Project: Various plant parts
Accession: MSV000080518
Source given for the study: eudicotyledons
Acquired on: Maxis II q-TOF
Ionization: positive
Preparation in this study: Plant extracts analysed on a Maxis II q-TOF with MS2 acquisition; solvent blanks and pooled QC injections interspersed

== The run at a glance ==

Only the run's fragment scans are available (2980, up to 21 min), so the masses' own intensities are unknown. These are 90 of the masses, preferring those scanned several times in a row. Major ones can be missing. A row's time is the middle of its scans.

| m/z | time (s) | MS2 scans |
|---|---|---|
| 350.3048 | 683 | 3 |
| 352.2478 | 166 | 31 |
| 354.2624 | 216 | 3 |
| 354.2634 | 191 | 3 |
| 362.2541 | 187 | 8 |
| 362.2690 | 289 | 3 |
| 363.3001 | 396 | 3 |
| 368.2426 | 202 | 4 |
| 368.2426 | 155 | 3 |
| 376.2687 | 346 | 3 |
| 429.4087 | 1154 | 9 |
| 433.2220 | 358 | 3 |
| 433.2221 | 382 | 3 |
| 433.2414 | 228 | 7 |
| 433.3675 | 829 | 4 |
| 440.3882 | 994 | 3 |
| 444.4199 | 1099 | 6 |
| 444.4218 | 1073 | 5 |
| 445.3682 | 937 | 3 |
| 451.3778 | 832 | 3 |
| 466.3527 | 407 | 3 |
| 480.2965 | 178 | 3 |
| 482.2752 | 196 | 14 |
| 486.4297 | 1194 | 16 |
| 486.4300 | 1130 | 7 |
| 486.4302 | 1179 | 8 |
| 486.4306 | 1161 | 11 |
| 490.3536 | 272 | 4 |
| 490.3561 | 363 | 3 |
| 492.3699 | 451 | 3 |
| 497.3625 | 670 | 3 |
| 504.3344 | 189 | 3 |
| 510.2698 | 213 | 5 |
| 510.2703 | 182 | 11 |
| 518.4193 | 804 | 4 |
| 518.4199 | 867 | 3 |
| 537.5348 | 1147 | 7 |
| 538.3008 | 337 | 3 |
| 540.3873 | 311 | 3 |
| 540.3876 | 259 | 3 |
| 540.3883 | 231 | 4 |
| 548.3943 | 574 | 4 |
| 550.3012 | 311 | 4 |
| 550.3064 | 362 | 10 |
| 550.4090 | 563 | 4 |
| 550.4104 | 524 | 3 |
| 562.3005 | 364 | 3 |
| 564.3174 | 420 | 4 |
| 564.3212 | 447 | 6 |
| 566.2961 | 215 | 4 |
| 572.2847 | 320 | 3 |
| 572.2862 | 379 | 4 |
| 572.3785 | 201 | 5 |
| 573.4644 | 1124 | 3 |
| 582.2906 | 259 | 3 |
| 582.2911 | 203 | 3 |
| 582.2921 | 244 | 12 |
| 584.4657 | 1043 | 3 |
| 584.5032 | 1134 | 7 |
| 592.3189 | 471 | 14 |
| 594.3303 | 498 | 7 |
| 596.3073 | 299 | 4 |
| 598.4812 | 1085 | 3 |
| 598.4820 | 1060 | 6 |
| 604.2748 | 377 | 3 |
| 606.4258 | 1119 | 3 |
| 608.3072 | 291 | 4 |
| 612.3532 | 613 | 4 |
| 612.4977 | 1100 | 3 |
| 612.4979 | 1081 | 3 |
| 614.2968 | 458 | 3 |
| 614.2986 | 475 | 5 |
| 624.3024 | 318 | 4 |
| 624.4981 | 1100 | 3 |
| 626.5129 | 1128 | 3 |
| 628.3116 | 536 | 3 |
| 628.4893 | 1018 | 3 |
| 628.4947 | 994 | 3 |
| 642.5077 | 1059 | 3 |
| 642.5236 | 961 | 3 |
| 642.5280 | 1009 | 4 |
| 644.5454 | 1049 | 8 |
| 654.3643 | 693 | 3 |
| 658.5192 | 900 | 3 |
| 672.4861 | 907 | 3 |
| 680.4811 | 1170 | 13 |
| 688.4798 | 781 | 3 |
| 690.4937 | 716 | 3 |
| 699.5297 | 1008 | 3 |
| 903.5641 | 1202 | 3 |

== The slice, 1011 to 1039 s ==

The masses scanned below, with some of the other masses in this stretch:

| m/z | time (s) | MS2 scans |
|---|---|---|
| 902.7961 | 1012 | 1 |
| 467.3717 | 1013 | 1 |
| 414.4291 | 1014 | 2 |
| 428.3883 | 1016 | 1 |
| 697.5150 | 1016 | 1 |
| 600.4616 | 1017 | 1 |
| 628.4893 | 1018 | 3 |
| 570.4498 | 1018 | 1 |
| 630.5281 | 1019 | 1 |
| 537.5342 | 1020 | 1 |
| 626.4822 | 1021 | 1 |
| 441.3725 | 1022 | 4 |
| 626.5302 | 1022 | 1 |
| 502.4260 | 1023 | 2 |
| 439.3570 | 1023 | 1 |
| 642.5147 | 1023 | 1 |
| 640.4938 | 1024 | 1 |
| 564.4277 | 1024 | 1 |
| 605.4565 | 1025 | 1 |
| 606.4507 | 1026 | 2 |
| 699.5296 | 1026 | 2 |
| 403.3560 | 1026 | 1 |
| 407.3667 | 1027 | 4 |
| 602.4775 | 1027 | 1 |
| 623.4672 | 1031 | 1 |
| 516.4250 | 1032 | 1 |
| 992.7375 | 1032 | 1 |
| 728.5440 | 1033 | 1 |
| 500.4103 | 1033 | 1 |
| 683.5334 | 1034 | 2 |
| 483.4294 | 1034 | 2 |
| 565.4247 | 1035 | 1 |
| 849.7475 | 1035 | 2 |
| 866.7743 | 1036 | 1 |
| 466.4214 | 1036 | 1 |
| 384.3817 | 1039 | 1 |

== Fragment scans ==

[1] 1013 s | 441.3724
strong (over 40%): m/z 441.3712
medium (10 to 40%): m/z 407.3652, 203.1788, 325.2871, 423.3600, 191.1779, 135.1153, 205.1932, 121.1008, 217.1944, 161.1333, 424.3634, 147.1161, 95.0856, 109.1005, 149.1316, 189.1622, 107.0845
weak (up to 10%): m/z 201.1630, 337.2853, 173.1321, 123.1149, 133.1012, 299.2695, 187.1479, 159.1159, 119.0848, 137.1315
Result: Composition C30H49O2+; not identified further. Estimated probability 0.99.
Assigned peaks:
- 95.0856: C7H11+
- 107.0845: C8H11+
- 109.1005: C8H13+
- 119.0848: C9H11+
- 133.1012: C10H13+
- 137.1315: C10H17+
- 147.1161: C11H15+
- 159.1159: C12H15+
- 173.1321: C13H17+
- 187.1479: C14H19+
- 201.1630: C15H21+
- 205.1932: C15H25+
- 217.1944: C16H25+
- 299.2695: C22H35+
- 325.2871: C24H37+
- 337.2853: C25H37+
- 423.3600: C30H47O+ (H2O lost)
- 441.3712: precursor

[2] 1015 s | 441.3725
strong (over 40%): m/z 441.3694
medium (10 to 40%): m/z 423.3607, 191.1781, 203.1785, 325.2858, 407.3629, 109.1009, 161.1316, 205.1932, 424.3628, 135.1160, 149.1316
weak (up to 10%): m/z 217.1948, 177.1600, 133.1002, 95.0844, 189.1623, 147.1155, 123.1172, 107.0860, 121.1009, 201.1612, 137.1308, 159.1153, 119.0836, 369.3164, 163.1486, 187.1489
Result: Composition C30H49O2+; not identified further. Estimated probability 1.00. Class: Prenol lipids.
Assigned peaks:
- 95.0844: C7H11+
- 107.0860: C8H11+
- 109.1009: C8H13+
- 119.0836: C9H11+
- 133.1002: C10H13+
- 137.1308: C10H17+
- 147.1155: C11H15+
- 159.1153: C12H15+
- 187.1489: C14H19+
- 201.1612: C15H21+
- 205.1932: C15H25+
- 217.1948: C16H25+
- 325.2858: C24H37+
- 369.3164: C26H41O+ (C4H8O lost)
- 423.3607: C30H47O+ (H2O lost)
- 441.3694: precursor

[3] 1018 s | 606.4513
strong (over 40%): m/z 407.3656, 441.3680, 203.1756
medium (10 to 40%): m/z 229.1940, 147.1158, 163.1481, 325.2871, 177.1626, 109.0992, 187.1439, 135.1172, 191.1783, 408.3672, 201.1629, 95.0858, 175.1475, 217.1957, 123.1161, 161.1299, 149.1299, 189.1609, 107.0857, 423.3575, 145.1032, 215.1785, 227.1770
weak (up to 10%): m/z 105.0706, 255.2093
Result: Formula: undetermined. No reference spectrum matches.

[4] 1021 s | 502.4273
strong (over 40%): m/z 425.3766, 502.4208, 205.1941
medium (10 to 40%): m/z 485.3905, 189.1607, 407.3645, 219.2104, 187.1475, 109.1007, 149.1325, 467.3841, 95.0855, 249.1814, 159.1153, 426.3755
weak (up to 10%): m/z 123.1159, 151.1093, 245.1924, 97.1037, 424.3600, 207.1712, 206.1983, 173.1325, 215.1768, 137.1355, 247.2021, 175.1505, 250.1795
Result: Likely formula C32H52O3 ([M+NH4]+, ion C32H56NO3+). Estimated probability 0.96. Class: Prenol lipids.
Assigned peaks:
- 95.0855: C7H11+
- 109.1007: C8H13+
- 159.1153: C12H15+
- 173.1325: C13H17+
- 187.1475: C14H19+
- 205.1941: C15H25+
- 215.1768: C16H23+
- 219.2104: C16H27+
- 245.1924: C17H25O+
- 249.1814: C16H25O2+
- 250.1795: C15H24NO2+
- 407.3645: C30H47+
- 424.3600: C29H46NO+
- 425.3766: C30H49O+ (C2H7NO2 lost)
- 426.3755: C29H48NO+ (C3H8O2 lost)
- 467.3841: C32H51O2+ (H2O + NH3 lost)
- 502.4208: precursor

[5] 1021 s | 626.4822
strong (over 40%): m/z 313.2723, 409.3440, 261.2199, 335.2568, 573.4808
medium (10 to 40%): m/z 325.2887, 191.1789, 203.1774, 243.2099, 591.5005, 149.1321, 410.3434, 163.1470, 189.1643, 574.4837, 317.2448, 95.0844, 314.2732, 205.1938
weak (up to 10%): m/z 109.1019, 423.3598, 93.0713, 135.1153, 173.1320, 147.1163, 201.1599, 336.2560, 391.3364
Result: By mass alone: 109.1019 C8H13+, 93.0713 C7H9+. Tentative formulas, best first: C39H64NO5+ 0.17. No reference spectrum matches.

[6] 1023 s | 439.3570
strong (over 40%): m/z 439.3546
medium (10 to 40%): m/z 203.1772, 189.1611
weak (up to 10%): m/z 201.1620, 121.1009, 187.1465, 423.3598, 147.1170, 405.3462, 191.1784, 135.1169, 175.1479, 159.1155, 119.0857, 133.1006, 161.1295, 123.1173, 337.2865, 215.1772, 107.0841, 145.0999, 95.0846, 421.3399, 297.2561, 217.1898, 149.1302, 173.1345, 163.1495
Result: Composition C30H47O2+; not identified further. Estimated probability 0.97.
Assigned peaks:
- 95.0846: C7H11+
- 107.0841: C8H11+
- 119.0857: C9H11+
- 133.1006: C10H13+
- 145.0999: C11H13+
- 147.1170: C11H15+
- 159.1155: C12H15+
- 175.1479: C13H19+
- 187.1465: C14H19+
- 201.1620: C15H21+
- 215.1772: C16H23+
- 297.2561: C22H33+
- 337.2865: C25H37+
- 439.3546: precursor

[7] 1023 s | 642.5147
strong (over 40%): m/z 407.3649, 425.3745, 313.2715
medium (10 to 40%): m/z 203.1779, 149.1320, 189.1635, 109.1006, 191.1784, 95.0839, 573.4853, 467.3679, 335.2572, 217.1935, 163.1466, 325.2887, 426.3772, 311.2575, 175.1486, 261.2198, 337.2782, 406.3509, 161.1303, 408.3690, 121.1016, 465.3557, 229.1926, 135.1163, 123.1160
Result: Tentative formulas, best first: C40H68NO5+ 0.13. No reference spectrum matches.

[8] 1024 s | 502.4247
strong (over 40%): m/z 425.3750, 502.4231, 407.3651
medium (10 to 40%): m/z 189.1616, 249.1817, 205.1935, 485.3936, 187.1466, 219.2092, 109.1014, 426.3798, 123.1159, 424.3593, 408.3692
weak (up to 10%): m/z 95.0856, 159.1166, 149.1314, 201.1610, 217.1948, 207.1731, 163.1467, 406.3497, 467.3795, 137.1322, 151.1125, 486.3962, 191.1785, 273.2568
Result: Likely formula C32H52O3 ([M+NH4]+, ion C32H56NO3+). Estimated probability 0.96. Class: Prenol lipids.
Assigned peaks:
- 95.0856: C7H11+
- 109.1014: C8H13+
- 137.1322: C10H17+
- 151.1125: C10H15O+
- 159.1166: C12H15+
- 187.1466: C14H19+
- 201.1610: C15H21+
- 205.1935: C15H25+
- 207.1731: C14H23O+
- 217.1948: C16H25+
- 219.2092: C16H27+
- 249.1817: C16H25O2+
- 273.2568: C20H33+
- 406.3497: C29H44N+
- 407.3651: C30H47+
- 424.3593: C29H46NO+
- 425.3750: C30H49O+ (C2H7NO2 lost)
- 485.3936: C32H53O3+ (NH3 lost)
- 502.4231: precursor

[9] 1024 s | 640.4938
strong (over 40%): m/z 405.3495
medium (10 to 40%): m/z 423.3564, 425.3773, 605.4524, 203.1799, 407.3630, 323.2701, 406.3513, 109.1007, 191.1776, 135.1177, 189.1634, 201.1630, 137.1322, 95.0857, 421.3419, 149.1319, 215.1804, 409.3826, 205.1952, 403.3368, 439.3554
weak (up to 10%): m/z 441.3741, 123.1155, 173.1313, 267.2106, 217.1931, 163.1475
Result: Likely formula C40H62O5 ([M+NH4]+, ion C40H66NO5+). Estimated probability 0.81.
Assigned peaks:
- 95.0857: C7H11+
- 109.1007: C8H13+
- 137.1322: C10H17+
- 173.1313: C13H17+
- 201.1630: C15H21+
- 205.1952: C15H25+
- 215.1804: C16H23+
- 217.1931: C16H25+
- 267.2106: C20H27+
- 323.2701: C24H35+
- 405.3495: C30H45+
- 407.3630: C30H47+
- 409.3826: C30H49+
- 421.3419: C30H45O+
- 423.3564: C30H47O+
- 425.3773: C30H49O+
- 439.3554: C30H47O2+
- 441.3741: C30H49O2+
- 605.4524: C40H61O4+ (H2O + NH3 lost)

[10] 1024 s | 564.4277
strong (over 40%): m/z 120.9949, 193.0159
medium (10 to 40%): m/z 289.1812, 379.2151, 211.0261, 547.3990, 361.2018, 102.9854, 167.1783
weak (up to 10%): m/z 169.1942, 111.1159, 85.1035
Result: Likely formula C30H58O6S ([M+NH4]+, ion C30H62NO6S+). Estimated probability 0.95. Class: Carboxylic acids and derivatives.
Structure candidates for C30H58O6S [M+NH4]+, most likely first:
- Propanoic acid, 3,3'-sulfonylbis-, didodecyl ester, CCCCCCCCCCCCOC(=O)CCS(=O)(=O)CCC(=O)OCCCCCCCCCCCC, p=50%
- CC(C)CCCCCCCCCOC(=O)CCS(=O)(=O)CCC(=O)OCCCCCCCCCC(C)C (in silico), p=4%
- not listed, p=46%
Assigned peaks:
- 102.9854: C3H3O2S+
- 111.1159: C8H15+
- 120.9949: C3H5O3S+
- 167.1783: C12H23+
- 169.1942: C12H25+
- 193.0159: C6H9O5S+
- 211.0261: C6H11O6S+
- 379.2151: C18H35O6S+
- 547.3990: C30H59O6S+ (NH3 lost)

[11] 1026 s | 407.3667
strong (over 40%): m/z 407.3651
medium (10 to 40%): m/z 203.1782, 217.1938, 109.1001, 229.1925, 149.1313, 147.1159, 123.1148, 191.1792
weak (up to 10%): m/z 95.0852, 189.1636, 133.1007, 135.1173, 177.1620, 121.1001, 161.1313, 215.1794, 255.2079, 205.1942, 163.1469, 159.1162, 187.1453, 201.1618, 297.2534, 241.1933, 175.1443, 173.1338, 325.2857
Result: Composition C30H47+; not identified further. Estimated probability 0.96.
Structure candidates for C30H50O2 [M+H-2H2O]+, most likely first:
- Betulin, C=C(C)C1CCC2(CO)CCC3(C)C(CCC4C5(C)CCC(O)C(C)(C)C5CCC43C)C12, p=13%
- not listed, p=87%
Assigned peaks:
- 95.0852: C7H11+
- 109.1001: C8H13+
- 133.1007: C10H13+
- 147.1159: C11H15+
- 159.1162: C12H15+
- 173.1338: C13H17+
- 177.1620: C13H21+
- 201.1618: C15H21+
- 205.1942: C15H25+
- 215.1794: C16H23+
- 217.1938: C16H25+
- 229.1925: C17H25+
- 241.1933: C18H25+
- 255.2079: C19H27+
- 325.2857: C24H37+ (C6H10 lost)
- 407.3651: precursor

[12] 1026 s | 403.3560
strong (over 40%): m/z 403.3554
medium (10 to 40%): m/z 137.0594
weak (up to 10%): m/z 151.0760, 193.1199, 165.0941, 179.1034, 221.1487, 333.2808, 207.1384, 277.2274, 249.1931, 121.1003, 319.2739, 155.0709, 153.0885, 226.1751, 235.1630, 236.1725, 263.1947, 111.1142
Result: Tentative formulas, best first: C27H47O2+ 0.63. If C27H47O2+: fragment formulas: 333.2808 C22H37O2+, 207.1384 C13H19O2+, 193.1199 C12H17O2+, 151.0760 C9H11O2+, 137.0594 C8H9O2+. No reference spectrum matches.

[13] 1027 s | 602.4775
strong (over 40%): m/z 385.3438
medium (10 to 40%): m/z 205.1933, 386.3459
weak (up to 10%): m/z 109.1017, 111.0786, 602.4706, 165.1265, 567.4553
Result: Best ion formula, uncertain: C37H64NO5+. Estimated probability 0.57.
Assigned peaks:
- 109.1017: C8H13+
- 111.0786: C7H11O+
- 165.1265: C11H17O+
- 205.1933: C15H25+
- 385.3438: C27H45O+
- 602.4706: precursor

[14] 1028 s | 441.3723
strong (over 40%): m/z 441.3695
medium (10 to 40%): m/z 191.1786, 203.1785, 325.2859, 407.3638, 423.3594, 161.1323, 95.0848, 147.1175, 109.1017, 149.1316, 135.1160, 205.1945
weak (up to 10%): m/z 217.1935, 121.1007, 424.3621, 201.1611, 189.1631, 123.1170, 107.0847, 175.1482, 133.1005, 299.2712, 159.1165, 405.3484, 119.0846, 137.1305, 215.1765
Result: Composition C30H49O2+; not identified further. Estimated probability 1.00. Class: Prenol lipids.
Assigned peaks:
- 95.0848: C7H11+
- 107.0847: C8H11+
- 109.1017: C8H13+
- 119.0846: C9H11+
- 133.1005: C10H13+
- 137.1305: C10H17+
- 147.1175: C11H15+
- 159.1165: C12H15+
- 175.1482: C13H19+
- 201.1611: C15H21+
- 205.1945: C15H25+
- 215.1765: C16H23+
- 217.1935: C16H25+
- 299.2712: C22H35+
- 325.2859: C24H37+
- 405.3484: C30H45+ (2 H2O lost)
- 423.3594: C30H47O+ (H2O lost)
- 441.3695: precursor

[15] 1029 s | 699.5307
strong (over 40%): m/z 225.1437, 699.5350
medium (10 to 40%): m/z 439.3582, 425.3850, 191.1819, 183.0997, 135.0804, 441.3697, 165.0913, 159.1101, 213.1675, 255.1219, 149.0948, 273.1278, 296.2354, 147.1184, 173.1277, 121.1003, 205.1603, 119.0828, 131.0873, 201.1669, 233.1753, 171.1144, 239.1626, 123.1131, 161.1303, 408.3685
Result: Composition C42H71N2O6+; not identified further. This ion alone may not settle the call. Estimated probability 0.93.
Assigned peaks:
- 119.0828: C4H11N2O2+
- 135.0804: C9H11O+
- 147.1184: C11H15+
- 149.0948: C10H13O+
- 165.0913: C10H13O2+
- 171.1144: C8H15N2O2+
- 173.1277: C8H17N2O2+
- 183.0997: C10H15O3+
- 205.1603: C14H21O+
- 225.1437: C8H21N2O5+
- 233.1753: C12H25O4+
- 239.1626: C14H23O3+
- 255.1219: C13H19O5+
- 273.1278: C20H17O+
- 296.2354: C21H30N+
- 439.3582: C30H47O2+
- 699.5350: precursor

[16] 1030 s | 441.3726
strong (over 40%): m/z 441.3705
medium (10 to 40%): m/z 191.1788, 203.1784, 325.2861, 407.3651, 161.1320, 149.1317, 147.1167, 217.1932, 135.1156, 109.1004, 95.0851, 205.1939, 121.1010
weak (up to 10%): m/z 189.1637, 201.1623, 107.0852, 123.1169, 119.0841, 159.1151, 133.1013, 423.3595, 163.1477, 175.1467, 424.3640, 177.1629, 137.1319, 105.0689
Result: Composition C30H49O2+; not identified further. Estimated probability 1.00. Class: Prenol lipids.
Assigned peaks:
- 95.0851: C7H11+
- 105.0689: C8H9+
- 107.0852: C8H11+
- 109.1004: C8H13+
- 119.0841: C9H11+
- 133.1013: C10H13+
- 137.1319: C10H17+
- 147.1167: C11H15+
- 159.1151: C12H15+
- 175.1467: C13H19+
- 177.1629: C13H21+
- 201.1623: C15H21+
- 205.1939: C15H25+
- 217.1932: C16H25+
- 325.2861: C24H37+
- 423.3595: C30H47O+ (H2O lost)
- 441.3705: precursor

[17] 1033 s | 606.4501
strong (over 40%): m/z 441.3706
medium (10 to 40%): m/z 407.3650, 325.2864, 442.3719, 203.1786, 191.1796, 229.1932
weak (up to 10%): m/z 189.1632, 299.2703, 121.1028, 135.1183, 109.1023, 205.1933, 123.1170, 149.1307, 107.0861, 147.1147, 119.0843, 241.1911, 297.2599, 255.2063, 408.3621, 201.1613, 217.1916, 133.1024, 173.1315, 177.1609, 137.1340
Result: Best ion formula, uncertain: C39H60NO4+. This ion alone may not settle the call. Estimated probability 0.71.
Assigned peaks:
- 107.0861: C8H11+
- 109.1023: C8H13+
- 119.0843: C9H11+
- 133.1024: C10H13+
- 137.1340: C10H17+
- 147.1147: C11H15+
- 173.1315: C13H17+
- 201.1613: C15H21+
- 205.1933: C15H25+
- 229.1932: C17H25+
- 297.2599: C22H33+
- 299.2703: C22H35+
- 325.2864: C24H37+
- 407.3650: C30H47+
- 408.3621: C29H46N+
- 441.3706: C30H49O2+

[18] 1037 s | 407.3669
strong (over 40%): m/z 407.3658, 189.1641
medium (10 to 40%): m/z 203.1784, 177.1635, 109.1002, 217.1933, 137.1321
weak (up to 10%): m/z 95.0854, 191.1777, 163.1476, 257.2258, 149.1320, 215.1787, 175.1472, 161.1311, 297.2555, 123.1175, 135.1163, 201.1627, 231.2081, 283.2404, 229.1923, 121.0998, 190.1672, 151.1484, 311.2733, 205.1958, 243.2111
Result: Composition C30H47+; not identified further. Estimated probability 0.96.
Structure candidates for C30H50O2 [M+H-2H2O]+, most likely first:
- Betulin, C=C(C)C1CCC2(CO)CCC3(C)C(CCC4C5(C)CCC(O)C(C)(C)C5CCC43C)C12, p=13%
- not listed, p=87%
Assigned peaks:
- 95.0854: C7H11+
- 109.1002: C8H13+
- 137.1321: C10H17+
- 151.1484: C11H19+
- 175.1472: C13H19+
- 177.1635: C13H21+
- 201.1627: C15H21+
- 205.1958: C15H25+
- 215.1787: C16H23+
- 217.1933: C16H25+
- 229.1923: C17H25+
- 231.2081: C17H27+
- 243.2111: C18H27+
- 257.2258: C19H29+
- 283.2404: C21H31+
- 297.2555: C22H33+
- 311.2733: C23H35+ (C7H12 lost)
- 407.3658: precursor

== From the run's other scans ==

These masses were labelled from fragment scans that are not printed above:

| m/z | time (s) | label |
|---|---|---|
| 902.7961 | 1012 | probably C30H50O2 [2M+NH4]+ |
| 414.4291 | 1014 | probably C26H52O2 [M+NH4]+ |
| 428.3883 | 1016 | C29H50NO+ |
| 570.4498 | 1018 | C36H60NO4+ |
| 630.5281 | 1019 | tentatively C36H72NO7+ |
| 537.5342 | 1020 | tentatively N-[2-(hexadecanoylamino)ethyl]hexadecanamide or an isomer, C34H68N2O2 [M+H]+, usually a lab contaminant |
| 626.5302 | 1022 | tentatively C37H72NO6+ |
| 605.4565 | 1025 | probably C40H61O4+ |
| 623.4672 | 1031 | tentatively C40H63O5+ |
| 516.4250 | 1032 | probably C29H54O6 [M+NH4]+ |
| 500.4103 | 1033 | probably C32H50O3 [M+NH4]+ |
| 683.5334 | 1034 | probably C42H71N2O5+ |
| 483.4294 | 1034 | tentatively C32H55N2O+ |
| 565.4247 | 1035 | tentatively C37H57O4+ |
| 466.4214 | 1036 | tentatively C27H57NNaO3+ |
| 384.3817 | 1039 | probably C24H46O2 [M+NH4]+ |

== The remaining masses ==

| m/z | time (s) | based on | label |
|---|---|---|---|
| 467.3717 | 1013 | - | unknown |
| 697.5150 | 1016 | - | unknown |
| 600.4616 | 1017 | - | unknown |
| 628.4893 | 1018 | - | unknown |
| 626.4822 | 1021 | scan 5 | unknown |
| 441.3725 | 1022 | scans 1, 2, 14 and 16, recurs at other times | C30H49O2+ (perhaps background, or a peak's tail) |
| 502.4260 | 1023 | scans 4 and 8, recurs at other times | probably C32H52O3 [M+NH4]+ (perhaps background, or a peak's tail) |
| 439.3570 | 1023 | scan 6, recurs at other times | C30H47O2+ (perhaps background, or a peak's tail) |
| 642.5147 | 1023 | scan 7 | unknown |
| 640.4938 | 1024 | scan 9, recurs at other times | probably C40H62O5 [M+NH4]+ (perhaps background, or a peak's tail) |
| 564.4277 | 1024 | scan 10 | probably C30H58O6S [M+NH4]+ |
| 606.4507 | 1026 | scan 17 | tentatively C39H60NO4+ |
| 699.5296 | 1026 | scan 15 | probably C42H71N2O6+ |
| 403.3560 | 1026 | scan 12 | unknown |
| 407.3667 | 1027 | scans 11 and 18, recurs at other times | C30H47+ (perhaps background, or a peak's tail) |
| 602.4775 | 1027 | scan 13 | tentatively C37H64NO5+ |
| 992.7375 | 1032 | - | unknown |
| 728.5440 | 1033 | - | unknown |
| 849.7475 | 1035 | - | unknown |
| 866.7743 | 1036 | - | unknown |